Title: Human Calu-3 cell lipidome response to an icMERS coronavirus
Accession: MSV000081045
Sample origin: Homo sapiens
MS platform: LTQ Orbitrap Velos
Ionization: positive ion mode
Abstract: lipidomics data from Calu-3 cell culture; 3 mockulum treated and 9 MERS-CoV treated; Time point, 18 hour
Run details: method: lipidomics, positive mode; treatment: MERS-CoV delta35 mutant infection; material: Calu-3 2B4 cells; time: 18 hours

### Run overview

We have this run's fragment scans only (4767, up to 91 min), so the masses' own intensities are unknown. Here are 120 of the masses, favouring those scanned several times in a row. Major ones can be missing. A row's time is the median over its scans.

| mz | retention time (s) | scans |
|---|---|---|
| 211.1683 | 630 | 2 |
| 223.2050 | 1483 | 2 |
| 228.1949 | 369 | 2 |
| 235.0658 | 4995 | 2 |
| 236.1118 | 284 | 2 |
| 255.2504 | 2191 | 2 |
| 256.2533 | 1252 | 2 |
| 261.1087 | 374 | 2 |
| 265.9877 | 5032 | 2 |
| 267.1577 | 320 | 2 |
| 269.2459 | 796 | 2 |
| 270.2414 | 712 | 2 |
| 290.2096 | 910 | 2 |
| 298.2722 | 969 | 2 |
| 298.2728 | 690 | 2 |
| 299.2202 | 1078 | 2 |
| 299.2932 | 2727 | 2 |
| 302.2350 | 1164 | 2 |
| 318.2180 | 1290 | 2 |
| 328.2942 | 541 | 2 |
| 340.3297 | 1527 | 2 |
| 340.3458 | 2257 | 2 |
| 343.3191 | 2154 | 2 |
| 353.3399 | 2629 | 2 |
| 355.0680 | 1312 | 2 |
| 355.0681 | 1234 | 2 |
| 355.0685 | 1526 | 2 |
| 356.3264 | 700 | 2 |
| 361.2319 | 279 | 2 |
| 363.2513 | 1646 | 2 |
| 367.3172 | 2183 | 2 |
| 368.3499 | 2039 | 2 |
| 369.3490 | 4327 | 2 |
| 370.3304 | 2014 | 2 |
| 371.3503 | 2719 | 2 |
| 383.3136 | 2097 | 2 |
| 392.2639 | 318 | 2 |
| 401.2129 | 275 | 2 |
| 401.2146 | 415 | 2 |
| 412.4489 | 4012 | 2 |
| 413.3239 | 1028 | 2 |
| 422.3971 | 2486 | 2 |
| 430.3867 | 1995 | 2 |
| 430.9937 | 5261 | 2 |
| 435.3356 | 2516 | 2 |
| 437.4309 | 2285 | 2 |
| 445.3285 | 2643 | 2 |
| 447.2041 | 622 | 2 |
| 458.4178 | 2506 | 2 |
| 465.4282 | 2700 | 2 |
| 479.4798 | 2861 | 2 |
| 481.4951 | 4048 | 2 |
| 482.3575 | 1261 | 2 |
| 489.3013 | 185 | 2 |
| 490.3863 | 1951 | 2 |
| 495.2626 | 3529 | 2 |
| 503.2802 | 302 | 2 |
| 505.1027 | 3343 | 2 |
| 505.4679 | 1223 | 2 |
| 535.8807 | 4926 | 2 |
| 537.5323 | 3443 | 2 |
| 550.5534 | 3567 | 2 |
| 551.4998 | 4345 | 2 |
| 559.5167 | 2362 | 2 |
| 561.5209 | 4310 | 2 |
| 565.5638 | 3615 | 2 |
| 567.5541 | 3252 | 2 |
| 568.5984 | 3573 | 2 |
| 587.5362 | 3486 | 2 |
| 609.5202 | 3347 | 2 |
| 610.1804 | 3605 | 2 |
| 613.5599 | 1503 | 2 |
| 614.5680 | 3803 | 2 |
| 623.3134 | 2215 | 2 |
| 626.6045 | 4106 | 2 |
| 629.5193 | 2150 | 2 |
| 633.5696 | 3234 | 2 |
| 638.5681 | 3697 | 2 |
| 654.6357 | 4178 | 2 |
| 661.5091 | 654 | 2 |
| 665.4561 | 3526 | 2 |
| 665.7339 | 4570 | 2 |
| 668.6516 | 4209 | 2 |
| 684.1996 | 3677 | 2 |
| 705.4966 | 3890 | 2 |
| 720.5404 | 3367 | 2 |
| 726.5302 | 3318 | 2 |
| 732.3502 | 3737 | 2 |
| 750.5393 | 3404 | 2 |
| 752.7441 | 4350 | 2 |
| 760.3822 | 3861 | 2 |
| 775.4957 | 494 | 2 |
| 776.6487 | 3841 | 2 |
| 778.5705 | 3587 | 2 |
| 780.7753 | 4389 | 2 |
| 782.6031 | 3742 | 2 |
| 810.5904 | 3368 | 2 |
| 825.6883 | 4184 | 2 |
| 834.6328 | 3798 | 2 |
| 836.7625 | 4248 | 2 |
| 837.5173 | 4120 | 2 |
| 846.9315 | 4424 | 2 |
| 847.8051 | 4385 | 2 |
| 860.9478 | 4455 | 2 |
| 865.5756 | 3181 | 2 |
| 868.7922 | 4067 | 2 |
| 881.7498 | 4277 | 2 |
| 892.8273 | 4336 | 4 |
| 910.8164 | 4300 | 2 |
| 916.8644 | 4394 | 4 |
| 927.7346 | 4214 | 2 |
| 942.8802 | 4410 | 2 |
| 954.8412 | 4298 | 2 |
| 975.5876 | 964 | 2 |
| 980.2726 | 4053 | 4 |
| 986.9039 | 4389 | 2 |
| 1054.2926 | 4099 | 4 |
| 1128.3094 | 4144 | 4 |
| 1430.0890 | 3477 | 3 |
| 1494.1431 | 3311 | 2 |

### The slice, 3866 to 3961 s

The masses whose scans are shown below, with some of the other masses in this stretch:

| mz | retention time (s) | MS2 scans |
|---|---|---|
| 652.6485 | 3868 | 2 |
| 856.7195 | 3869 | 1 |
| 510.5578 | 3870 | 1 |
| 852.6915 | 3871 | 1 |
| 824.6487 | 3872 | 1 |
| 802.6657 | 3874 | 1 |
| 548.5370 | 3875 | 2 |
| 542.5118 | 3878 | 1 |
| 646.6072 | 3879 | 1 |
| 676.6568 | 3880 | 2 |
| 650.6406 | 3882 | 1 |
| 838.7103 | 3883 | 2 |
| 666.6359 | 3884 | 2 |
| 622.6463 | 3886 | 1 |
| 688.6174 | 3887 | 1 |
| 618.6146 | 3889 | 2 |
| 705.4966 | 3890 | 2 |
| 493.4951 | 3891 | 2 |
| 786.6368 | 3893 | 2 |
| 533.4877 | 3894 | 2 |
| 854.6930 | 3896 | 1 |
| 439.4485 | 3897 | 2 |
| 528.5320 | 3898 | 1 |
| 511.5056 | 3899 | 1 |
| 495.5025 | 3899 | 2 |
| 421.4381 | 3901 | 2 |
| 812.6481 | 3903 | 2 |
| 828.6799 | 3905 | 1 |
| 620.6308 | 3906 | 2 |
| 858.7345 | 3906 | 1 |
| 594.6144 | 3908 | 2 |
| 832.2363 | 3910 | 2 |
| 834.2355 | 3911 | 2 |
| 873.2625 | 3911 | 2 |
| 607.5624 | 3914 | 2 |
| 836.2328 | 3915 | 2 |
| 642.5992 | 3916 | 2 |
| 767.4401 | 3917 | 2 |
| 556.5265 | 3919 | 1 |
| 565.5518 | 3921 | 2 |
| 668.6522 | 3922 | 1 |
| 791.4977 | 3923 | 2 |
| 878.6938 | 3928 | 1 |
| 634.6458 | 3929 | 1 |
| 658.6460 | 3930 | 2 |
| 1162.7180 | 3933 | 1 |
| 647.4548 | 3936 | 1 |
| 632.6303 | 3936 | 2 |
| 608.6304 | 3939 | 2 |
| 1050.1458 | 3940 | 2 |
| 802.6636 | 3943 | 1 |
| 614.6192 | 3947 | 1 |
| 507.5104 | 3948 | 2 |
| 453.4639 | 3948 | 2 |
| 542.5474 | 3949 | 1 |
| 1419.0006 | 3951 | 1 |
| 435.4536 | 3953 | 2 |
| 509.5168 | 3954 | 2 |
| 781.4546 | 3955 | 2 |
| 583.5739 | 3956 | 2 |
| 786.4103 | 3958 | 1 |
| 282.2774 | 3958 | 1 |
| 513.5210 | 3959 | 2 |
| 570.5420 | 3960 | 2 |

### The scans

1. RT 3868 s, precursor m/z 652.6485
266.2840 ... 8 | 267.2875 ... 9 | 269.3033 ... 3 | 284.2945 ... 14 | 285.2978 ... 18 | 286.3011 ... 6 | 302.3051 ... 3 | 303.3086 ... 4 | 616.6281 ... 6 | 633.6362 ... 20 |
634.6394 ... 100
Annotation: Ion formula probably C42H84NO3+. What was isolated is the M+2 isotope of that ion.

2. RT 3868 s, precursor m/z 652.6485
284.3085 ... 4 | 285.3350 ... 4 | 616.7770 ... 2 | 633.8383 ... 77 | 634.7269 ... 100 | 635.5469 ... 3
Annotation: Likely inorganic or metal-containing ion. Estimated probability 0.65.

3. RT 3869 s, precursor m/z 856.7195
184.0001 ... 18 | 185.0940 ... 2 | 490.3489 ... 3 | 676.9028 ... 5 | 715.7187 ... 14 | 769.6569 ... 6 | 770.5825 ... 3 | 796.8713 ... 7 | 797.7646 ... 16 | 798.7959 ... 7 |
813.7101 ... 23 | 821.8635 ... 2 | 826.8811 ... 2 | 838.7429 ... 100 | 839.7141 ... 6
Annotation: Ion formula probably C50H98NO9+. A better scan would help confirm this. Much of the strong signal is not assigned to this ion.

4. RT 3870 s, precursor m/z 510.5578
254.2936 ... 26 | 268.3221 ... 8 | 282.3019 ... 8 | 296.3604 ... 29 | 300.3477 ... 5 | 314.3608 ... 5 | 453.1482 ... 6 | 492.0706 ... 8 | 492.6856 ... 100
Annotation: Ion formula C34H72NO+; adduct and structure open. A better scan would help confirm this.

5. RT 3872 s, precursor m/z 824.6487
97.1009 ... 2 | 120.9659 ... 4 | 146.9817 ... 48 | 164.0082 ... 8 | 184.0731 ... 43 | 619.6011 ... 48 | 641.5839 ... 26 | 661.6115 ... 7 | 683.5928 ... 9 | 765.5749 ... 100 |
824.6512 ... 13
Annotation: Ion formula probably C46H92NNaO7P+. Estimated probability 0.64. Class: Glycerophospholipids.
Peaks:
146.9817: C2H5NaO4P+
164.0082: C2H8NNaO4P+
765.5749: C43H83NaO7P+
824.6512: C46H92NNaO7P+ precursor

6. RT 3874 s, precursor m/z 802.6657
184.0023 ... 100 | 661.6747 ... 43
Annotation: Ion formula probably C46H93NO7P+. A better scan would help confirm this.

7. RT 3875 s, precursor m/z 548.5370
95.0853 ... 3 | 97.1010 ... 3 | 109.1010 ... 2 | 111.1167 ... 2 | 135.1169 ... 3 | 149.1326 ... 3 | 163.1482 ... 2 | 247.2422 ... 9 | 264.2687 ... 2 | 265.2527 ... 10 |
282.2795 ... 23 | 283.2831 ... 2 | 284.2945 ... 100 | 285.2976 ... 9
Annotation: Ion formula C36H70NO2+; adduct and structure open. Estimated probability 1.00. Class: Fatty Acyls.
Peaks:
247.2422: C18H31+
265.2527: C18H33O+
282.2795: C18H36NO+
284.2945: C18H38NO+

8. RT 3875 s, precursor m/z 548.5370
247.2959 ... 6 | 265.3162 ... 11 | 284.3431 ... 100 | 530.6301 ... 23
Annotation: Ion formula C36H70NO2+; adduct and structure open. A better scan would help confirm this. Much of the strong signal is not assigned to this ion.

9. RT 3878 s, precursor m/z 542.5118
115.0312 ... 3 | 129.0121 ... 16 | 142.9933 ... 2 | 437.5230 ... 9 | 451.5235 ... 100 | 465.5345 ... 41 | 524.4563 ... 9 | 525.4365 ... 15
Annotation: Ion formula probably C33H68NO4+. Estimated probability 0.65.
Peaks:
451.5235: C32H67+
Chance of each structure for C33H64O4 [M+NH4]+:
14% 3-hexadecanoyloxy-15-methylhexadecanoic acid, CCCCCCCCCCCCCCCC(=O)OC(CCCCCCCCCCCC(C)C)CC(=O)O
5% 3-pentadecanoyloxyoctadecanoic acid, CCCCCCCCCCCCCCCC(CC(=O)O)OC(=O)CCCCCCCCCCCCCC
3% 2-pentadecanoyloxyoctadecanoic acid, CCCCCCCCCCCCCCCCC(OC(=O)CCCCCCCCCCCCCC)C(=O)O
78% something else

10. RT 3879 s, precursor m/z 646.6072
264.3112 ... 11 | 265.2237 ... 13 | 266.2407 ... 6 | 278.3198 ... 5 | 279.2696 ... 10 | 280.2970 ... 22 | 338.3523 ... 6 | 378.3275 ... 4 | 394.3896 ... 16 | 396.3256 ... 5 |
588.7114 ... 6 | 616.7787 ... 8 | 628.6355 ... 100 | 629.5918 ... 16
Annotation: Ion formula C40H81NNaO3+; adduct and structure open. This ion alone may not settle the call.

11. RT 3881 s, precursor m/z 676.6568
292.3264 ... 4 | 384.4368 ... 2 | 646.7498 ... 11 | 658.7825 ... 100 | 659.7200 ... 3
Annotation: Likely inorganic or metal-containing ion. Estimated probability 0.80.

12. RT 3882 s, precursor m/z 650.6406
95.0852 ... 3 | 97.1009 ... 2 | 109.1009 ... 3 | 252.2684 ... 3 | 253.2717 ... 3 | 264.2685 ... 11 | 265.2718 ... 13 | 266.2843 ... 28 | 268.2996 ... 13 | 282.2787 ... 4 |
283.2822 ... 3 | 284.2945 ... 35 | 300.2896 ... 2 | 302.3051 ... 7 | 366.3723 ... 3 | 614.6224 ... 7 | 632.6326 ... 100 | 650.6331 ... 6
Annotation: Tentatively the lipid Cer 42:1;O2 (C42H83NO3, [M+H]+). Estimated probability 0.66.
Peaks:
264.2685: C18H34N+
266.2843: C18H36N+
268.2996: C18H38N+
284.2945: C18H38NO+
302.3051: C18H40NO2+
614.6224: C42H80NO+
632.6326: C42H82NO2+

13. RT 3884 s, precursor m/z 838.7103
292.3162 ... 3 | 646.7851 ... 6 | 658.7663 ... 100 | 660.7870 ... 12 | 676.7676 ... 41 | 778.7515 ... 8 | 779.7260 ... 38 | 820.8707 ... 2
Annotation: Ion formula C50H96NO8+; adduct and structure open. A better scan would help confirm this. Much of the strong signal is not assigned to this ion.

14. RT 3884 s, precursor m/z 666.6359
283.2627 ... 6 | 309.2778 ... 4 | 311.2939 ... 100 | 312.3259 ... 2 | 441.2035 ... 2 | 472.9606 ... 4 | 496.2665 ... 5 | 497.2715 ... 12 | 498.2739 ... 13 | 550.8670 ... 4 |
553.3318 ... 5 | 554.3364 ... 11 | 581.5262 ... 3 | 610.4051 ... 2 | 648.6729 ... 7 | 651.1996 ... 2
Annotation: Ion formula probably C42H84NO4+.
Peaks:
283.2627: C18H35O2+
309.2778: C20H37O2+
311.2939: C20H39O2+

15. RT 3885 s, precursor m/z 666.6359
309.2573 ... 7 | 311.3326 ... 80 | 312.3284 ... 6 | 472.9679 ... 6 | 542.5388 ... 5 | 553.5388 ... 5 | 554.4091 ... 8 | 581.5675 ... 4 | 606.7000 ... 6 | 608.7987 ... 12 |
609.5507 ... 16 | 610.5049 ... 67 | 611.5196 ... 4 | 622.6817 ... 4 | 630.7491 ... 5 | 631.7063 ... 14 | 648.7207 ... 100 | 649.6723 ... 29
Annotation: Ion formula probably C42H84NO4+. Much of the strong signal is not assigned to this ion.

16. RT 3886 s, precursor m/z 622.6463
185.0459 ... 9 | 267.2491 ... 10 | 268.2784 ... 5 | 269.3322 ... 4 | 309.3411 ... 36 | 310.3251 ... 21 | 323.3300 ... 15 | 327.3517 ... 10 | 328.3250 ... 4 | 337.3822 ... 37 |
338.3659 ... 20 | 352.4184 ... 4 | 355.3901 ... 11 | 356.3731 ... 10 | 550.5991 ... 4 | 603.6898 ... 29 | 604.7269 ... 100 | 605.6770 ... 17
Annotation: Ion formula probably C41H84NO2+.

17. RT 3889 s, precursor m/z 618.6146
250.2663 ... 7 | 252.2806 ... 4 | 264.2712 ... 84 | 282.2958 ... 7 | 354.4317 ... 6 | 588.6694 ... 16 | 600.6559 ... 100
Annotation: Ion formula C41H80NO2+; adduct and structure open. A better scan would help confirm this.

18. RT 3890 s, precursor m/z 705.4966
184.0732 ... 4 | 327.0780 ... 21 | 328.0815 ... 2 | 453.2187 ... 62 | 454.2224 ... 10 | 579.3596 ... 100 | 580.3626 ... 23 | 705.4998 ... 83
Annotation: Ion C45H70O4P+, likely [M+H]+ of C45H69O4P; structure open. Estimated probability 0.71. Class: Organic phosphoric acids and derivatives.
Peaks:
327.0780: C18H16O4P+
453.2187: C27H34O4P+
579.3596: C36H52O4P+
705.4998: C45H70O4P+ precursor
Chance of each structure for C45H69O4P [M+H]+:
9% tris(4-nonylphenyl) phosphate, CCCCCCCCCc1ccc(OP(=O)(Oc2ccc(CCCCCCCCC)cc2)Oc2ccc(CCCCCCCCC)cc2)cc1
8% tris(2-nonylphenyl) phosphate, CCCCCCCCCc1ccccc1OP(=O)(Oc1ccccc1CCCCCCCCC)Oc1ccccc1CCCCCCCCC
4% tris[2-(7-methyloctyl)phenyl] phosphate, CC(C)CCCCCCc1ccccc1OP(=O)(Oc1ccccc1CCCCCCC(C)C)Oc1ccccc1CCCCCCC(C)C
79% something else

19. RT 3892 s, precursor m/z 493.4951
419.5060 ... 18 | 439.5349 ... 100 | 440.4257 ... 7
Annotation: Ion formula probably C33H65O2+. A better scan would help confirm this. Much of the strong signal is not assigned to this ion.

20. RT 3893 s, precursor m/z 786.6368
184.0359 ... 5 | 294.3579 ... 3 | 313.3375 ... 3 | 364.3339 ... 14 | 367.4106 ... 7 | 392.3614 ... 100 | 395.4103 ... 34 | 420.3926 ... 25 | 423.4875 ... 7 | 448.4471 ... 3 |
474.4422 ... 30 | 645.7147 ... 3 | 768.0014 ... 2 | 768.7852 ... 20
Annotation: Ion formula C45H89NO7P+; adduct and structure open. A better scan would help confirm this.

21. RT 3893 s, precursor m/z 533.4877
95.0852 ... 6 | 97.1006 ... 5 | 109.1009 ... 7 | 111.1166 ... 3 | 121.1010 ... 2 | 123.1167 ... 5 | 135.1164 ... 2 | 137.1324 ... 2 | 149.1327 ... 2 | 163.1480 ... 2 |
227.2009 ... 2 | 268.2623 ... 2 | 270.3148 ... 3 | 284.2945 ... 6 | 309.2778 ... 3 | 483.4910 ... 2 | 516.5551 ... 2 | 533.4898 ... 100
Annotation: Ion formula probably C33H66NaO3+. This ion alone may not settle the call. Estimated probability 0.84.
Peaks:
95.0852: C7H11+
97.1006: C7H13+
109.1009: C8H13+
111.1166: C8H15+
121.1010: C9H13+
123.1167: C9H15+
135.1164: C10H15+
137.1324: C10H17+
149.1327: C11H17+
163.1480: C12H19+
227.2009: C14H27O2+
309.2778: C20H37O2+
533.4898: C33H66NaO3+ precursor

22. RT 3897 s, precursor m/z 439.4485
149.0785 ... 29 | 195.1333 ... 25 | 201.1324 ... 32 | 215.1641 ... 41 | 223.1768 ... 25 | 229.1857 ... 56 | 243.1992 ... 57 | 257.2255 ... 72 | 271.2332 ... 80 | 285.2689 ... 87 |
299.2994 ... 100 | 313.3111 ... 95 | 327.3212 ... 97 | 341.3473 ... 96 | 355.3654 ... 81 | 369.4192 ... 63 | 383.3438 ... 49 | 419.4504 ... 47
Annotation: Ion formula probably C29H59O2+. A better scan would help confirm this. Much of the strong signal is not assigned to this ion.

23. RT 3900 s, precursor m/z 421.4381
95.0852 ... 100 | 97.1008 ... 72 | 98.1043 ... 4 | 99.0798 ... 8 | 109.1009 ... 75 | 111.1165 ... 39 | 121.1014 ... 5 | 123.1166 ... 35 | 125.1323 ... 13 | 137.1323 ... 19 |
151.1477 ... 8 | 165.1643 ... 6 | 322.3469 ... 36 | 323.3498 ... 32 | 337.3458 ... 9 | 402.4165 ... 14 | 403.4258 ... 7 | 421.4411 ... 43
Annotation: Ion C29H57O+, likely [M+H]+ of C29H56O; structure open. Estimated probability 0.76.
Peaks:
95.0852: C7H11+
97.1008: C7H13+
99.0798: C6H11O+
109.1009: C8H13+
111.1165: C8H15+
121.1014: C9H13+
123.1166: C9H15+
125.1323: C9H17+
137.1323: C10H17+
151.1477: C11H19+
165.1643: C12H21+
337.3458: C23H45O+
421.4411: C29H57O+ precursor
Chance of each structure for C29H56O [M+H]+:
18% nonacos-10-en-2-one, CCCCCCCCCCCCCCCCCCC=CCCCCCCCC(C)=O
82% something else

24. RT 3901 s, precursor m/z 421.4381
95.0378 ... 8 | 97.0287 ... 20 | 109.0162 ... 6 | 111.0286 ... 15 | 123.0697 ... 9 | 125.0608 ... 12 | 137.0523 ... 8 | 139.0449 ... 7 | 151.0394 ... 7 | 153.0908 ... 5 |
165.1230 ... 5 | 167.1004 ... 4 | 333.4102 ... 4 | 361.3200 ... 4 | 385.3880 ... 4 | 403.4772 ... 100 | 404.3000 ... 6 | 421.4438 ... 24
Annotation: Ion formula C29H57O+; adduct and structure open. A better scan would help confirm this. Much of the strong signal is not assigned to this ion.

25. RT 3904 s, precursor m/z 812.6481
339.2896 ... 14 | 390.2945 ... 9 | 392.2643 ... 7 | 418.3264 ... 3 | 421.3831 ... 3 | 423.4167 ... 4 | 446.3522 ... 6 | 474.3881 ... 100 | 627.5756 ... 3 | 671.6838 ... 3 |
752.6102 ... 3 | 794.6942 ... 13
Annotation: Ion formula C47H91NO7P+; adduct and structure open. A better scan would help confirm this.

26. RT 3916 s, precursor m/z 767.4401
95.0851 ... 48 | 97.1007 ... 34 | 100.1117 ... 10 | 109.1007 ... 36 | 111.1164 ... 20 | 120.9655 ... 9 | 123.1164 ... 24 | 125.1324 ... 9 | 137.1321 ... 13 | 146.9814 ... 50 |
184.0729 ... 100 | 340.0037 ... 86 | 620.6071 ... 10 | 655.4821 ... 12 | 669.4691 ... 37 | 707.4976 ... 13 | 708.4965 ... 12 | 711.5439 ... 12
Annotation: Fragments with one fitting formula: 137.1321 C10H17+, 125.1324 C9H17+, 123.1164 C9H15+, 111.1164 C8H15+, 109.1007 C8H13+, 100.1117 C6H14N+, 97.1007 C7H13+, 95.0851 C7H11+.

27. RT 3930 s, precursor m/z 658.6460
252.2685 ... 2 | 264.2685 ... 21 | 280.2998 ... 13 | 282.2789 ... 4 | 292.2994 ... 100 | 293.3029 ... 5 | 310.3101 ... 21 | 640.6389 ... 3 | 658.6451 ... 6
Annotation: Ion formula C44H84NO2+; adduct and structure open. Estimated probability 1.00. Class: Sphingolipids.
Peaks:
264.2685: C18H34N+
280.2998: C19H38N+
292.2994: C20H38N+
310.3101: C20H40NO+
658.6451: C44H84NO2+ precursor

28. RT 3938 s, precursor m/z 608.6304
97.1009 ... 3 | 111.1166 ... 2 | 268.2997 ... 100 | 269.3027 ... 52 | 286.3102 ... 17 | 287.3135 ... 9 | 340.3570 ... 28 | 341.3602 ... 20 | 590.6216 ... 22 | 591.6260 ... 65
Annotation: Ion C40H82NO2+, likely [M+H]+ of C40H81NO2; structure open. Estimated probability 0.98.
Peaks:
268.2997: C18H38N+
286.3102: C18H40NO+
340.3570: C22H46NO+
590.6216: C40H80NO+
Chance of each structure for C40H81NO2 [M+H]+:
22% N-[(2S,3R)-3-hydroxyoctadecan-2-yl]docosanamide, CCCCCCCCCCCCCCCCCCCCCC(=O)NC(C)C(O)CCCCCCCCCCCCCCC
3% CCCCCCCCCCCCCCCCCCCCCC(=O)NC(CO)CCCCCCCCCCCCCCCC (in silico)
75% something else

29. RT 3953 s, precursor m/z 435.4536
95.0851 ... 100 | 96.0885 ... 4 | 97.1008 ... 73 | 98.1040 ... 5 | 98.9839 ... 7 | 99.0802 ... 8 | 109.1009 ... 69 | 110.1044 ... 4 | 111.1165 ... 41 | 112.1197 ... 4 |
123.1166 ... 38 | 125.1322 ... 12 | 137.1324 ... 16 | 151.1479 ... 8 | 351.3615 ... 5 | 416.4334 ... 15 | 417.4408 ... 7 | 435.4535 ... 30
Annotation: Ion C30H59O+, likely [M+H]+ of C30H58O; structure open. Estimated probability 0.86.
Peaks:
95.0851: C7H11+
97.1008: C7H13+
99.0802: C6H11O+
109.1009: C8H13+
111.1165: C8H15+
123.1166: C9H15+
125.1322: C9H17+
137.1324: C10H17+
151.1479: C11H19+
351.3615: C24H47O+
435.4535: C30H59O+ precursor
Chance of each structure for C30H58O [M+H]+:
7% CCCCCCCCCCCCCCCCCCCCCCCC=CCCCC(C)=O (in silico)
5% cyclotriacontanone, O=C1CCCCCCCCCCCCCCCCCCCCCCCCCCCCC1
4% triacont-7-en-11-one, CCCCCCC=CCCC(=O)CCCCCCCCCCCCCCCCCCC
84% something else

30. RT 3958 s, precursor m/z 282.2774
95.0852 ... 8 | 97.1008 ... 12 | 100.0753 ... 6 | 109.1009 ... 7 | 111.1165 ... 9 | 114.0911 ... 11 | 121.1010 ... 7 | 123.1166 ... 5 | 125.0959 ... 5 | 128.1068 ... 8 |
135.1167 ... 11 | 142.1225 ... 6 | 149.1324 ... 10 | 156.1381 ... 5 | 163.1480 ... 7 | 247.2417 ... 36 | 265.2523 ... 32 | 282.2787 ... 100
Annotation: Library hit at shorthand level: FA 18:1 amide | C18H35NO | [M+H]+. The chain is known only by its carbons and double bonds. (fatty acid amide).
Peaks:
95.0852: C7H11+
97.1008: C7H13+
100.0753: C5H10NO+
109.1009: C8H13+
111.1165: C8H15+
114.0911: C6H12NO+
121.1010: C9H13+
123.1166: C9H15+
125.0959: C8H13O+
128.1068: C7H14NO+
135.1167: C10H15+
142.1225: C8H16NO+
149.1324: C11H17+
156.1381: C9H18NO+
247.2417: C18H31+
265.2523: C18H33O+
282.2787: C18H36NO+ precursor

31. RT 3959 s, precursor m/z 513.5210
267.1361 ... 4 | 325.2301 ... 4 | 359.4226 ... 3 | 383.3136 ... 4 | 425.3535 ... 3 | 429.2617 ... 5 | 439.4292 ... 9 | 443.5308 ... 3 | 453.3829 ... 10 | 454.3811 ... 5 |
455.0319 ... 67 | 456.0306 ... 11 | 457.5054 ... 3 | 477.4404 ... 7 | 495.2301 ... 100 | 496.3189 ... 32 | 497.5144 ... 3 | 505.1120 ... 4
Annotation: Likely inorganic or metal-containing ion. A better scan would help confirm this. Estimated probability 0.78.

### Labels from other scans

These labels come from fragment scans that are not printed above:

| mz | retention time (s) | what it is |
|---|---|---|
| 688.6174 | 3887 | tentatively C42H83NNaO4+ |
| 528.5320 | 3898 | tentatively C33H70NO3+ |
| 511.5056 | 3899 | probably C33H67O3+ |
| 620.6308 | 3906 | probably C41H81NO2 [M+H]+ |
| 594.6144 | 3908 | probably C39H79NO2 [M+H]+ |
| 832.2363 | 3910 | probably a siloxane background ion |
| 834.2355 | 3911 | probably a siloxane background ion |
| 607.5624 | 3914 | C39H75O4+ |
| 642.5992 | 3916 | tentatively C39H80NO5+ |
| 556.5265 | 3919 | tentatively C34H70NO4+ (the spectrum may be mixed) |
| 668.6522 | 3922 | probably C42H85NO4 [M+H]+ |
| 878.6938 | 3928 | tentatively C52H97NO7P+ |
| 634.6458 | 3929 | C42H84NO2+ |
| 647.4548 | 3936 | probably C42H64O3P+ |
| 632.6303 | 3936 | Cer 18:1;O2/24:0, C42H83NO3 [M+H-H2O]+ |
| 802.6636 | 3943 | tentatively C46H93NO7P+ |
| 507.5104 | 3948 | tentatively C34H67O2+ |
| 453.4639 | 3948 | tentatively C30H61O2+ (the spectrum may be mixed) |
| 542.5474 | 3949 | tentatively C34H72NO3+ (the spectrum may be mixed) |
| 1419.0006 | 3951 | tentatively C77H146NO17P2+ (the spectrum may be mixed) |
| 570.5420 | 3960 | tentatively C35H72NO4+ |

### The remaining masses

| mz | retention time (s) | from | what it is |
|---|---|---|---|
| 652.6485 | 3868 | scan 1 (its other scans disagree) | perhaps an isotope peak of C42H84NO3+ |
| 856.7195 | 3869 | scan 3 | tentatively C50H98NO9+ (the spectrum may be mixed) |
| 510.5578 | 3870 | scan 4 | probably C34H72NO+ |
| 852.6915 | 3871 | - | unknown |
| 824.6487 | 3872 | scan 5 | tentatively C46H92NNaO7P+ |
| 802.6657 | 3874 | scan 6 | tentatively C46H93NO7P+ |
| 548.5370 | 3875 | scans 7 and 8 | C36H70NO2+ |
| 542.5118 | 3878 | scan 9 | tentatively C33H68NO4+ |
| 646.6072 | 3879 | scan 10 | probably C40H81NNaO3+ |
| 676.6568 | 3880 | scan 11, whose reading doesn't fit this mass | unknown |
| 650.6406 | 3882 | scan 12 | tentatively Cer 42:1;O2, C42H83NO3 [M+H]+ |
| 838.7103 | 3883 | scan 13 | probably C50H96NO8+ (the spectrum may be mixed) |
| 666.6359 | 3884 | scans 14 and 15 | tentatively C42H84NO4+ |
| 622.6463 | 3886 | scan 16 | tentatively C41H84NO2+ |
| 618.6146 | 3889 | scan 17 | probably C41H80NO2+ |
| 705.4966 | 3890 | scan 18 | probably C45H69O4P [M+H]+ |
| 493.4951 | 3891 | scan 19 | tentatively C33H65O2+ (the spectrum may be mixed) |
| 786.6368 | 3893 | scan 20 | probably C45H89NO7P+ |
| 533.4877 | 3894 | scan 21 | tentatively C33H66NaO3+ |
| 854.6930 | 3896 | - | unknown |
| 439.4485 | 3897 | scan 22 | tentatively C29H59O2+ (the spectrum may be mixed) |
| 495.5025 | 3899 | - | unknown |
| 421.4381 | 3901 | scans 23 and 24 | probably C29H56O [M+H]+ |
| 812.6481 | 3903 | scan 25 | probably C47H91NO7P+ |
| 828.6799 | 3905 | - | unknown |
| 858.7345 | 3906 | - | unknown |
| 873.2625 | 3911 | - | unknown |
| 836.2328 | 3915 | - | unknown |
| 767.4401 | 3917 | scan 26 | unknown |
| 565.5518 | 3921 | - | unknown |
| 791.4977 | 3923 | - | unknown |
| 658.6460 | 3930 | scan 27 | C44H84NO2+ |
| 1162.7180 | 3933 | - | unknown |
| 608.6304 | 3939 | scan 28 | probably C40H81NO2 [M+H]+ |
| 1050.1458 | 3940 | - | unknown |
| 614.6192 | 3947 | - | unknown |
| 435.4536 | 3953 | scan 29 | probably C30H58O [M+H]+ |
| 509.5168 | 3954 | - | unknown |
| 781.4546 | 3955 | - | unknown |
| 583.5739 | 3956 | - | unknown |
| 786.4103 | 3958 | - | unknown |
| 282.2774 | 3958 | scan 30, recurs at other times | putatively FA 18:1 amide, C18H35NO [M+H]+, usually a lab contaminant (perhaps background, or a peak's tail) |
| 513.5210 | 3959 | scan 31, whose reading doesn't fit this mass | unknown |